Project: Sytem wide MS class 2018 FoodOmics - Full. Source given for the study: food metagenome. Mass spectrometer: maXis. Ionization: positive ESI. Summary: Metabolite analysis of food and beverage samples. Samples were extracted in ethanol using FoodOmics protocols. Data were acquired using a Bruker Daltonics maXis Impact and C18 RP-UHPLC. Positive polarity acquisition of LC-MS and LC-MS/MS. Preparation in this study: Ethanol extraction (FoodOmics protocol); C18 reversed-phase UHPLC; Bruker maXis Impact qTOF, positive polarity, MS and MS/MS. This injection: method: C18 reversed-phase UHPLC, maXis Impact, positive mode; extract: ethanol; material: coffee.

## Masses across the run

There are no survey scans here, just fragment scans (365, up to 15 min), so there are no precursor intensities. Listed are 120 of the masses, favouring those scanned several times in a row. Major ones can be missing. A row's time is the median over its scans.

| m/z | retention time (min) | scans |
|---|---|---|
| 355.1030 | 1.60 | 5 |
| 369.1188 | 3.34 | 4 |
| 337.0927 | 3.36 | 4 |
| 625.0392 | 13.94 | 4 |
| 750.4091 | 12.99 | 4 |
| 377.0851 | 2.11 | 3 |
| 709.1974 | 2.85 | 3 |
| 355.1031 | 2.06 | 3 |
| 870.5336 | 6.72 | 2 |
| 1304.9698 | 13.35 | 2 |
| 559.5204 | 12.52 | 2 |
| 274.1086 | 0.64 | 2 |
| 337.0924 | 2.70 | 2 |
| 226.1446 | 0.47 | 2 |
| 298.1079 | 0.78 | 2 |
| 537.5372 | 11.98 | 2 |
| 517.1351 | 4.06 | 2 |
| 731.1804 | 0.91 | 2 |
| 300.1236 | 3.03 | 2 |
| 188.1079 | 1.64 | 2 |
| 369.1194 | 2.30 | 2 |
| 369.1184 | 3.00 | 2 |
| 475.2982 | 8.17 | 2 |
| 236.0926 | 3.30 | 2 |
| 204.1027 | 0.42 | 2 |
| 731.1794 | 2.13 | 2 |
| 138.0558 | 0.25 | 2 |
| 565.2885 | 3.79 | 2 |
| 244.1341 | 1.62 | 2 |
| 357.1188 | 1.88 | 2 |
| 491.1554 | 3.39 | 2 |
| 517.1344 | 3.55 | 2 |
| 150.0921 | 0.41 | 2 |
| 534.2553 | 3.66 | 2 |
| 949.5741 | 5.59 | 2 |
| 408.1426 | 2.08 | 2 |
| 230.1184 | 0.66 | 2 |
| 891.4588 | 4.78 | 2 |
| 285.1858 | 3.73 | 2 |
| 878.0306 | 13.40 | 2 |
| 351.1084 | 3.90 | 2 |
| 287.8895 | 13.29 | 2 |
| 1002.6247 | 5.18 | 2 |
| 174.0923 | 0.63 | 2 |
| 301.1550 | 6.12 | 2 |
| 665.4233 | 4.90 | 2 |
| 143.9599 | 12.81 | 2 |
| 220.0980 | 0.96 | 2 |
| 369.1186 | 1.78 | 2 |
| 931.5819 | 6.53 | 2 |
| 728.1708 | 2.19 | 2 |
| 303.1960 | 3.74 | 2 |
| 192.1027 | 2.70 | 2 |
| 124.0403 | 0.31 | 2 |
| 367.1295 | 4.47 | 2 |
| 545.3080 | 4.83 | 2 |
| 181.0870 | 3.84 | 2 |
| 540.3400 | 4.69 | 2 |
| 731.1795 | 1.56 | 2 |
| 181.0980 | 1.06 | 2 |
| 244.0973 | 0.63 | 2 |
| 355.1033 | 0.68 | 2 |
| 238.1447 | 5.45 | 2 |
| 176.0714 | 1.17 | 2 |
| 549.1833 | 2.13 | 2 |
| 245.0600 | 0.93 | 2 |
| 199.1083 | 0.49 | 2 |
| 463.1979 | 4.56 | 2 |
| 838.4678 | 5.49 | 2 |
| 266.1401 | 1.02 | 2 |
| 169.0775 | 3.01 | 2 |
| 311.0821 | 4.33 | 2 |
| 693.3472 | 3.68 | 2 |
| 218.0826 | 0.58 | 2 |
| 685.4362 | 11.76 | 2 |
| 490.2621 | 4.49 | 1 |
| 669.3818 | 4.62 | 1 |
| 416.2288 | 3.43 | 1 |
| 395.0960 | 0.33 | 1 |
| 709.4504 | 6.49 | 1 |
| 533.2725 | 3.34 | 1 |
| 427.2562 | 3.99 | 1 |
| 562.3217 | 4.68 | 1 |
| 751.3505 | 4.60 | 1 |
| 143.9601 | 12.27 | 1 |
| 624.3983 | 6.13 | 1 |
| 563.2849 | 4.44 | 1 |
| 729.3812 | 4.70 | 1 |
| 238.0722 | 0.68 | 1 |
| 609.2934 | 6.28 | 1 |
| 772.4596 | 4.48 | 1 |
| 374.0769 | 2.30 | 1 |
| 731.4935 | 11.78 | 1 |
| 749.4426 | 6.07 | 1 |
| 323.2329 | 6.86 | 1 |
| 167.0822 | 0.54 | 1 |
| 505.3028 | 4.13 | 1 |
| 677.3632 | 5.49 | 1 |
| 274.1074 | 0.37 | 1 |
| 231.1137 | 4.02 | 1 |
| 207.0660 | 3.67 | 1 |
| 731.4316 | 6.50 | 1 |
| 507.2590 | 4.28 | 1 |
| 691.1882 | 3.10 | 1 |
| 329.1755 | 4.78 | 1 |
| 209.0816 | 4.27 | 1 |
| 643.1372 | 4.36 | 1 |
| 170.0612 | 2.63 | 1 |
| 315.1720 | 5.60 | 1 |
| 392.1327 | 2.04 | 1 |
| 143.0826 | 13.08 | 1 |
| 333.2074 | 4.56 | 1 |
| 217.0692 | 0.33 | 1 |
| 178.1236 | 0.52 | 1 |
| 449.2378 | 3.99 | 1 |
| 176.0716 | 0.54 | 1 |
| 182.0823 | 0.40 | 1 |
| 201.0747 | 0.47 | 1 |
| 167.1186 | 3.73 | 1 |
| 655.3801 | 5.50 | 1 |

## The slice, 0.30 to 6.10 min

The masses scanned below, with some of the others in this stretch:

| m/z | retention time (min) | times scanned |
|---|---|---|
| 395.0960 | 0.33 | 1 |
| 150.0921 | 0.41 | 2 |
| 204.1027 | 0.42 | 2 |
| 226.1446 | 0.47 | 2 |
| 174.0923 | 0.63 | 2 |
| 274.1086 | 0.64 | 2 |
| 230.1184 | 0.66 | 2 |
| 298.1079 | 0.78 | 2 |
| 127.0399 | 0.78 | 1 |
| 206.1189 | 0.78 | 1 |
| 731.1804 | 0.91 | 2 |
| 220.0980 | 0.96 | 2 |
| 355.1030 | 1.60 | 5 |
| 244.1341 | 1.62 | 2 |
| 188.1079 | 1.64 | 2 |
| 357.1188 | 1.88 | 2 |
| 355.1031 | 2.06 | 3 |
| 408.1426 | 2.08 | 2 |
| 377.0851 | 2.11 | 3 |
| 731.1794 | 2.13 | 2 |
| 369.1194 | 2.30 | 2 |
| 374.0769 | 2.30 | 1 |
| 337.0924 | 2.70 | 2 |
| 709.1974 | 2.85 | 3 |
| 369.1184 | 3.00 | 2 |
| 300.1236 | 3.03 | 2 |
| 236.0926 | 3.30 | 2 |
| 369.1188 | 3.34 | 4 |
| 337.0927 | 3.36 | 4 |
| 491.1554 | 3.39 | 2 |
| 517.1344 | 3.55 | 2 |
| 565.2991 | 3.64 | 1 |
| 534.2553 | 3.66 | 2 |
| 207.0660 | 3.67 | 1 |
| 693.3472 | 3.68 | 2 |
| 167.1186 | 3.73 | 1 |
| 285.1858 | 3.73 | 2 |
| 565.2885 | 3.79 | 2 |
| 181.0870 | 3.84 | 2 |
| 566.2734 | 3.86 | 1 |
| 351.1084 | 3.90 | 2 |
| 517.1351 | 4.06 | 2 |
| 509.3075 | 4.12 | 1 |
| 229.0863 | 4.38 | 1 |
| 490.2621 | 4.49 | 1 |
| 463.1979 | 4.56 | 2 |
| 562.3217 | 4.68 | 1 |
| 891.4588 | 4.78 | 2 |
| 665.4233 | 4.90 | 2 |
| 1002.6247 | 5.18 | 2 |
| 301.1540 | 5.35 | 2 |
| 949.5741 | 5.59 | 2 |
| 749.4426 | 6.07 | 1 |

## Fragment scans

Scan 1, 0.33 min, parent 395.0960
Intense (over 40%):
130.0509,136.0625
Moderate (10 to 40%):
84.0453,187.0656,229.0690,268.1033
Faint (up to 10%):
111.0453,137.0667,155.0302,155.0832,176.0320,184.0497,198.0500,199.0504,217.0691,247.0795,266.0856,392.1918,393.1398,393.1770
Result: Fragments with one fitting formula: 130.0509 C5H8NO3+, 84.0453 C4H6NO+. Commonly read as 84.0453 (glutamate or glutamine fragment), though other structures fit. No formula scored well. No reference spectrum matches.

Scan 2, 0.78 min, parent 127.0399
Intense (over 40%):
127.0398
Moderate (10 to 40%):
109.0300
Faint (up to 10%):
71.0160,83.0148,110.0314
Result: Ion formula C6H7O3+; adduct and structure open. This scan alone may not settle the call.

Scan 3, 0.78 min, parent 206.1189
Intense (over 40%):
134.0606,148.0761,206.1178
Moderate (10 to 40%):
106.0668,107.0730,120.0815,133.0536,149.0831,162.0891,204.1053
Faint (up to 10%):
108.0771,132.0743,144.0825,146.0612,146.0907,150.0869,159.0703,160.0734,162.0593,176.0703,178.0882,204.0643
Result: Best ion formula, uncertain: C12H16NO2+. The call may need more than this one scan. (p = 0.62).
Assigned peaks:
107.0730 C7H9N+•
120.0815 C8H10N+ loss of C4H6O2
133.0536 C8H7NO+•
134.0606 C8H8NO+ loss of C4H8O
144.0825 C10H10N+ loss of C2H6O2
146.0612 C9H8NO+ loss of C3H8O
148.0761 C9H10NO+ loss of C3H6O
178.0882 C10H12NO2+ loss of C2H4
206.1178 precursor

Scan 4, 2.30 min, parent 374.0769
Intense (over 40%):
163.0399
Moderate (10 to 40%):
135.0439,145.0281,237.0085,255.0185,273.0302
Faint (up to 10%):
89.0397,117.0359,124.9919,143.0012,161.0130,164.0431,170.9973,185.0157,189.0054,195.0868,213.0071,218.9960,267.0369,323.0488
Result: No formula scored well. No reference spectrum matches.

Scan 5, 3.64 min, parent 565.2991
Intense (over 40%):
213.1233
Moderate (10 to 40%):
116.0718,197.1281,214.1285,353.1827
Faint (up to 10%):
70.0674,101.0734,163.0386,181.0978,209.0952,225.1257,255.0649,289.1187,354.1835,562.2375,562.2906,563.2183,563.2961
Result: Ion C26H41N6O8+, likely [M+H]+ of C26H40N6O8; structure open. (p = 0.93). Likely class: Polypeptides.
Assigned peaks:
116.0718 C5H10NO2+
181.0978 C9H13N2O2+
197.1281 C8H15N5O+•
213.1233 C8H15N5O2+•
225.1257 C11H17N2O3+
255.0649 C11H7N6O2+
353.1827 C16H25N4O5+
Ranked candidates for C26H40N6O8 [M+H]+:
CCC(C)C(NC(=O)C1CCC(=O)N1)C(=O)NC(CCC(N)=O)C(=O)N1CCCC1C(=O)N1CCCC1C(=O)O (in silico) (0.06)
CC(C)CC(NC(=O)C1CCC(=O)N1)C(=O)NC(CCC(N)=O)C(=O)N1CCCC1C(=O)N1CCCC1C(=O)O (in silico) (0.04)
other (0.90)

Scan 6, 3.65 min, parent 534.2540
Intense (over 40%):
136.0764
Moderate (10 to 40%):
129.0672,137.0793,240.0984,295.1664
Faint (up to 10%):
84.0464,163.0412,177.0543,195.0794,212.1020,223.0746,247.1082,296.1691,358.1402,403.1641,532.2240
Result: Ion C25H36N5O8+, likely [M+H]+ of C25H35N5O8; structure open. (p = 0.93). Likely class: Polypeptides.
Assigned peaks:
129.0672 C5H9N2O2+
136.0764 C8H10NO+
240.0984 C10H14N3O4+
247.1082 C13H15N2O3+
295.1664 C15H23N2O4+
358.1402 C18H20N3O5+ loss of C7H16N2O3
403.1641 C19H23N4O6+ loss of C6H13NO2
Ranked candidates for C25H35N5O8 [M+H]+:
CC(C)CC(NC(=O)C(Cc1ccc(O)cc1)NC(=O)C(CCC(N)=O)NC(=O)C1CCC(=O)N1)C(=O)O (in silico) (0.08)
CCC(C)C(NC(=O)C(Cc1ccc(O)cc1)NC(=O)C(CCC(N)=O)NC(=O)C1CCC(=O)N1)C(=O)O (in silico) (0.04)
other (0.88)

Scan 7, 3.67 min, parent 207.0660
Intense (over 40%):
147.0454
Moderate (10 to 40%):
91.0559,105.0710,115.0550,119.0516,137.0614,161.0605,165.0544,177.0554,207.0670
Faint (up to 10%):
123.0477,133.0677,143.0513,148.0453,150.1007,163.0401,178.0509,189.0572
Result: Ion formula C11H11O4+; adduct and structure open. This scan alone may not settle the call. (p = 0.97).
Assigned peaks:
105.0710 C8H9+ loss of C3H2O4
115.0550 C9H7+ loss of C2H4O4
137.0614 C8H9O2+ loss of C3H2O2
147.0454 C9H7O2+ loss of C2H4O2
161.0605 C10H9O2+ loss of CH2O2
163.0401 C9H7O3+ loss of C2H4O
177.0554 C10H9O3+ loss of CH2O
207.0670 precursor

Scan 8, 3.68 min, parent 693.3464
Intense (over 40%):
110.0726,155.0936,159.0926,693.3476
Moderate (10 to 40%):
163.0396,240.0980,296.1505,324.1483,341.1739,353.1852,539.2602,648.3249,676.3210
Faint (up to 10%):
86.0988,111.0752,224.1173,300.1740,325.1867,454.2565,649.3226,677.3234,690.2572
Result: Ion C33H45N10O7+, likely [M+H]+ of C33H44N10O7; structure open. (p = 0.96). Likely class: Polypeptides.
Assigned peaks:
110.0726 C5H8N3+
155.0936 C6H11N4O+
159.0926 C10H11N2+
163.0396 C9H7O3+
296.1505 C15H22NO5+
324.1483 C17H18N5O2+
539.2602 C25H33N9O5+•
649.3226 C31H41N10O6+ loss of C2H4O
676.3210 C33H42N9O7+ loss of NH3
693.3476 precursor

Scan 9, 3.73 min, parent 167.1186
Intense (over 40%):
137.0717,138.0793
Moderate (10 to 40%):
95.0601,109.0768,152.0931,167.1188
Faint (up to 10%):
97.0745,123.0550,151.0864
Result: Ion C9H15N2O+, likely [M+H]+ of C9H14N2O; structure open. (p = 0.99). Likely class: Diazines.
Assigned peaks:
95.0601 C5H7N2+ loss of C4H8O
109.0768 C6H9N2+ loss of C3H6O
137.0717 C7H9N2O+ loss of C2H6
138.0793 C7H10N2O+•
167.1188 precursor
Ranked candidates for C9H14N2O [M+H]+:
CCC(C)c1nccnc1OC (0.49)
other (0.51)

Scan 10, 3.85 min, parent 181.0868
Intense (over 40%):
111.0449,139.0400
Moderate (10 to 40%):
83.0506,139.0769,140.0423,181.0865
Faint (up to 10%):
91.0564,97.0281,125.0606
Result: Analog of 4-(4-Hydroxyphenyl)butan-2-one (CC(=O)CCc1ccc(O)cc1); mass difference +15.9949, +O. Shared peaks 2, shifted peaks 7. Ion C10H13O3+, neutral C10H12O3. The scaffold is a hypothesis.
Assigned peaks:
83.0506 C5H7O+ loss of C5H6O2
97.0281 C5H5O2+ loss of C5H8O
111.0449 C6H7O2+ loss of C4H6O
139.0400 C7H7O3+ loss of C3H6
181.0865 precursor

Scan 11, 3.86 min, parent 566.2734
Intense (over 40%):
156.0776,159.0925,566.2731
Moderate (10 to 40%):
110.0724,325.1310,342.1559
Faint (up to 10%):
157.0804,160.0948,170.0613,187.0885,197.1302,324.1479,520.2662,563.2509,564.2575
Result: Ion C28H36N7O6+, likely [M+H]+ of C28H35N7O6; structure open. (p = 0.99). Likely class: Polypeptides.
Assigned peaks:
110.0724 C5H8N3+
156.0776 C6H10N3O2+
159.0925 C10H11N2+
170.0613 C11H8NO+
187.0885 C11H11N2O+
197.1302 C10H17N2O2+
325.1310 C17H17N4O3+
566.2731 precursor
Ranked candidates for C28H35N7O6 [M+H]+:
CCC(C)C(NC(=O)C1CCC(=O)N1)C(=O)NC(Cc1c[nH]c2ccccc12)C(=O)NC(Cc1cnc[nH]1)C(=O)O (in silico) (0.16)
CC(C)CC(NC(=O)C1CCC(=O)N1)C(=O)NC(Cc1c[nH]c2ccccc12)C(=O)NC(Cc1cnc[nH]1)C(=O)O (in silico) (0.06)
other (0.78)

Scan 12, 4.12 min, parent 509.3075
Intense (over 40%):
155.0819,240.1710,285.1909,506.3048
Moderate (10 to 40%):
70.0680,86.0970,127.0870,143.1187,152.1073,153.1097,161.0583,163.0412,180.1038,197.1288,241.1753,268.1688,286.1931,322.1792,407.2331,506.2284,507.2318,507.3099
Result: Fragments with one fitting formula: 86.0970 C5H12N+. Commonly read as 86.0970 (leucine or isoleucine immonium), though other structures fit. No formula scored well. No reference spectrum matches.

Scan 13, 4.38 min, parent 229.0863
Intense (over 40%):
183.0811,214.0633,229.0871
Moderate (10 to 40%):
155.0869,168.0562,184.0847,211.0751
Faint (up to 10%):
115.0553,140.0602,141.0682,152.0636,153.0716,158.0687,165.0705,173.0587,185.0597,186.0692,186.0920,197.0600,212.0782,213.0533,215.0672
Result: Ion C14H13O3+, likely [M+H]+ of C14H12O3; structure open. (p = 0.97).
Assigned peaks:
115.0553 C9H7+ loss of C5H6O3
153.0716 C12H9+ loss of C2H4O3
155.0869 C12H11+ loss of C2H2O3
165.0705 C13H9+ loss of CH2O2 + H2O
183.0811 C13H11O+ loss of CH2O2
197.0600 C13H9O2+ loss of CH4O
214.0633 C13H10O3+•
229.0871 precursor
Ranked candidates for C14H12O3 [M+H]+:
Pannarol, Cc1cc(O)c2c(c1)oc1cc(O)cc(C)c12 (0.27)
3,7-dimethyldibenzofuran-1,9-diol, Cc1cc(O)c2c(c1)oc1cc(C)cc(O)c12 (0.06)
3,7-dihydroxy-1,9-dimethyldibenzofuran, Cc1cc(O)cc2oc3cc(O)cc(C)c3c12 (0.05)
9-methylfluorene-2,7,9-triol, CC1(O)c2cc(O)ccc2-c2ccc(O)cc21 (0.05)
other (0.57)

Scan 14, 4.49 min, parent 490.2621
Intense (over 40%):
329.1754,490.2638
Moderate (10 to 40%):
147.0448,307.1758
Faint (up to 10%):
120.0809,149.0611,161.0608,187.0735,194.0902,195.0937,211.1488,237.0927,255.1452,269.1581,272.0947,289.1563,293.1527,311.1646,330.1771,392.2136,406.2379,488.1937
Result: Fragments with one fitting formula: 120.0809 C8H10N+. No formula scored well. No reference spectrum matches.

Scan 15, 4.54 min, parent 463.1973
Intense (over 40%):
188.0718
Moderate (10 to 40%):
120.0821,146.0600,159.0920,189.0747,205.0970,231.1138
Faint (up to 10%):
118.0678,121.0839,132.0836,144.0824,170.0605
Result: Ion C25H27N4O5+, likely [M+H]+ of C25H26N4O5; structure open. (p = 0.90). Likely class: Carboxylic acids and derivatives.
Assigned peaks:
120.0821 C8H10N+
144.0824 C10H10N+
146.0600 C9H8NO+
159.0920 C10H11N2+
170.0605 C11H8NO+
188.0718 C11H10NO2+
231.1138 C13H15N2O2+
Ranked candidates for C25H26N4O5 [M+H]+:
O=C1CCC(C(=O)NC(Cc2ccccc2)C(=O)NC(Cc2c[nH]c3ccccc23)C(=O)O)N1 (in silico) (0.18)
O=C(CCC1NC(=O)C(Cc2ccccc2)NC1=O)NC(Cc1c[nH]c2ccccc12)C(=O)O (0.10)
other (0.72)

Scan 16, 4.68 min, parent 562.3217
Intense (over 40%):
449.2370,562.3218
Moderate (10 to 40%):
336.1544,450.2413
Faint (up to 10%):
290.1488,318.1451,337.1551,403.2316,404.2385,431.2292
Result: Ion C26H45N5NaO7+, likely [M+Na]+ of C26H45N5O7; structure open.

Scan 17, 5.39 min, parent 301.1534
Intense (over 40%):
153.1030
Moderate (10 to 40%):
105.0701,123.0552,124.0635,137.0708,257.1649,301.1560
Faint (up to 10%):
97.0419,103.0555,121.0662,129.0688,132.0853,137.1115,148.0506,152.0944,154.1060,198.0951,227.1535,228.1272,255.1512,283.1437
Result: Best ion formula, uncertain: C17H21N2O3+. (p = 0.66).
Assigned peaks:
103.0555 C8H7+ loss of C9H14N2O3
105.0701 C8H9+ loss of C9H12N2O3
121.0662 C8H9O+ loss of C9H12N2O2
123.0552 C6H7N2O+ loss of C11H14O2
124.0635 C6H8N2O+•
137.0708 C7H9N2O+ loss of C10H12O2
153.1030 C8H13N2O+ loss of C9H8O2
255.1512 C16H19N2O+ loss of CH2O2
257.1649 C16H21N2O+ loss of CO2
301.1560 precursor

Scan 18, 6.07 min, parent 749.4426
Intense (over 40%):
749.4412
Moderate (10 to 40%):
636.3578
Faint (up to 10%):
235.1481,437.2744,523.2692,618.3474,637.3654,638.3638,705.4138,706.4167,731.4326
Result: Mass differences fit H2O to 731.4326. Tentative formulas, best first: C47H56F3N4O+ 0.81; C43H61N2O9+ 0.16. The first would be C47H55F3N4O as [M+H]+. Assuming C47H56F3N4O+: assigned ions: 731.4326 C47H54F3N4+, 705.4138 C45H52F3N4+, 636.3578 C41H45F3N3+, 235.1481 C18H19+. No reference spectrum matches.

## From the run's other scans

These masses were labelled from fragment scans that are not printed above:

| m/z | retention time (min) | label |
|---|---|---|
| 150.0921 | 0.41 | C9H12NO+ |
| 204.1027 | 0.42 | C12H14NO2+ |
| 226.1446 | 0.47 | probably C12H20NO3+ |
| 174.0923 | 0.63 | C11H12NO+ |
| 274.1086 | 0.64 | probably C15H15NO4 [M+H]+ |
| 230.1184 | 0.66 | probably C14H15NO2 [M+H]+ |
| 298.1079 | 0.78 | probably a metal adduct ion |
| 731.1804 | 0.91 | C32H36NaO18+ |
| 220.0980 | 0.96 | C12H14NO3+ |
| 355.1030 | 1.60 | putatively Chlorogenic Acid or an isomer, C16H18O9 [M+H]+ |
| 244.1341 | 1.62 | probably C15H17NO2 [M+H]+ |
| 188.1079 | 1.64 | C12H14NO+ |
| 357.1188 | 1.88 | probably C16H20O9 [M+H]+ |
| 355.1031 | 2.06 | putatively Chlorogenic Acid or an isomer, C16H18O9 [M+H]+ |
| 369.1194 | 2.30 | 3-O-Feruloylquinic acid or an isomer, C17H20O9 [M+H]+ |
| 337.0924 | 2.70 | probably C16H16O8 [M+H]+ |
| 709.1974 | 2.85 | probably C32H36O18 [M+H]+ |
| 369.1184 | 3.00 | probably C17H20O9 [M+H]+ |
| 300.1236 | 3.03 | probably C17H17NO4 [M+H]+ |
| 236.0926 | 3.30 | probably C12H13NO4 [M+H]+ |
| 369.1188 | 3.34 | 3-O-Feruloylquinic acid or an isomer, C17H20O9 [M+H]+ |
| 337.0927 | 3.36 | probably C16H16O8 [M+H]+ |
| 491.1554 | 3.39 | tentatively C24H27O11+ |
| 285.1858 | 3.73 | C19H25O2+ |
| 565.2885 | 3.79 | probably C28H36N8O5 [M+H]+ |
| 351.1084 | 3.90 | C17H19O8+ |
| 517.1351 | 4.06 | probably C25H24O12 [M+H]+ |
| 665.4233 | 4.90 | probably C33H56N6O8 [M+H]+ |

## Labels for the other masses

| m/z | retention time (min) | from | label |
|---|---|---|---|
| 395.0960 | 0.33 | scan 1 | unlabelled |
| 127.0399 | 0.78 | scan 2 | probably C6H7O3+ |
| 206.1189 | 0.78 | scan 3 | tentatively C12H16NO2+ |
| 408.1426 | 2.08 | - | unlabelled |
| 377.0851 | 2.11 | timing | probably [M+Na]+ of the molecule that gives 355.1031 (putatively Chlorogenic Acid or an isomer) |
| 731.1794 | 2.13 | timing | probably [2M+Na]+ of the molecule that gives 355.1031 (putatively Chlorogenic Acid or an isomer) |
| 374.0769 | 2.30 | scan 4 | unlabelled |
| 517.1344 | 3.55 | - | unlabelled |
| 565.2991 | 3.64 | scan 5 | probably C26H40N6O8 [M+H]+ |
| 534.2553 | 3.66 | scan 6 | probably C25H35N5O8 [M+H]+ |
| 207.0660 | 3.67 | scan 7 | probably C11H11O4+ |
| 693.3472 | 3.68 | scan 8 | probably C33H44N10O7 [M+H]+ |
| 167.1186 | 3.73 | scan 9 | probably C9H14N2O [M+H]+ |
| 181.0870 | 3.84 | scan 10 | C10H13O3+ |
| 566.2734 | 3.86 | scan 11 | probably C28H35N7O6 [M+H]+ |
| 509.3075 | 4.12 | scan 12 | unlabelled |
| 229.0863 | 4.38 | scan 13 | probably C14H12O3 [M+H]+ |
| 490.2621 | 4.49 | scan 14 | unlabelled |
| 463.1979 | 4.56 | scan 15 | probably C25H26N4O5 [M+H]+ |
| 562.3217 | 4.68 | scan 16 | probably C26H45N5O7 [M+Na]+ |
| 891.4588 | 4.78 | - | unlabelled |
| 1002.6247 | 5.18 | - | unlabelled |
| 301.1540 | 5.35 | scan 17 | tentatively C17H21N2O3+ |
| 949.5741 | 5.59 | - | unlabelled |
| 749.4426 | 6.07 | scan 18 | unlabelled |

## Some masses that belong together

- At 2.06 min, 3 masses probably come from one molecule, putatively Chlorogenic Acid or an isomer (C16H18O9): 355.1031 [M+H]+, 377.0851 [M+Na]+ and 731.1794 [2M+Na]+.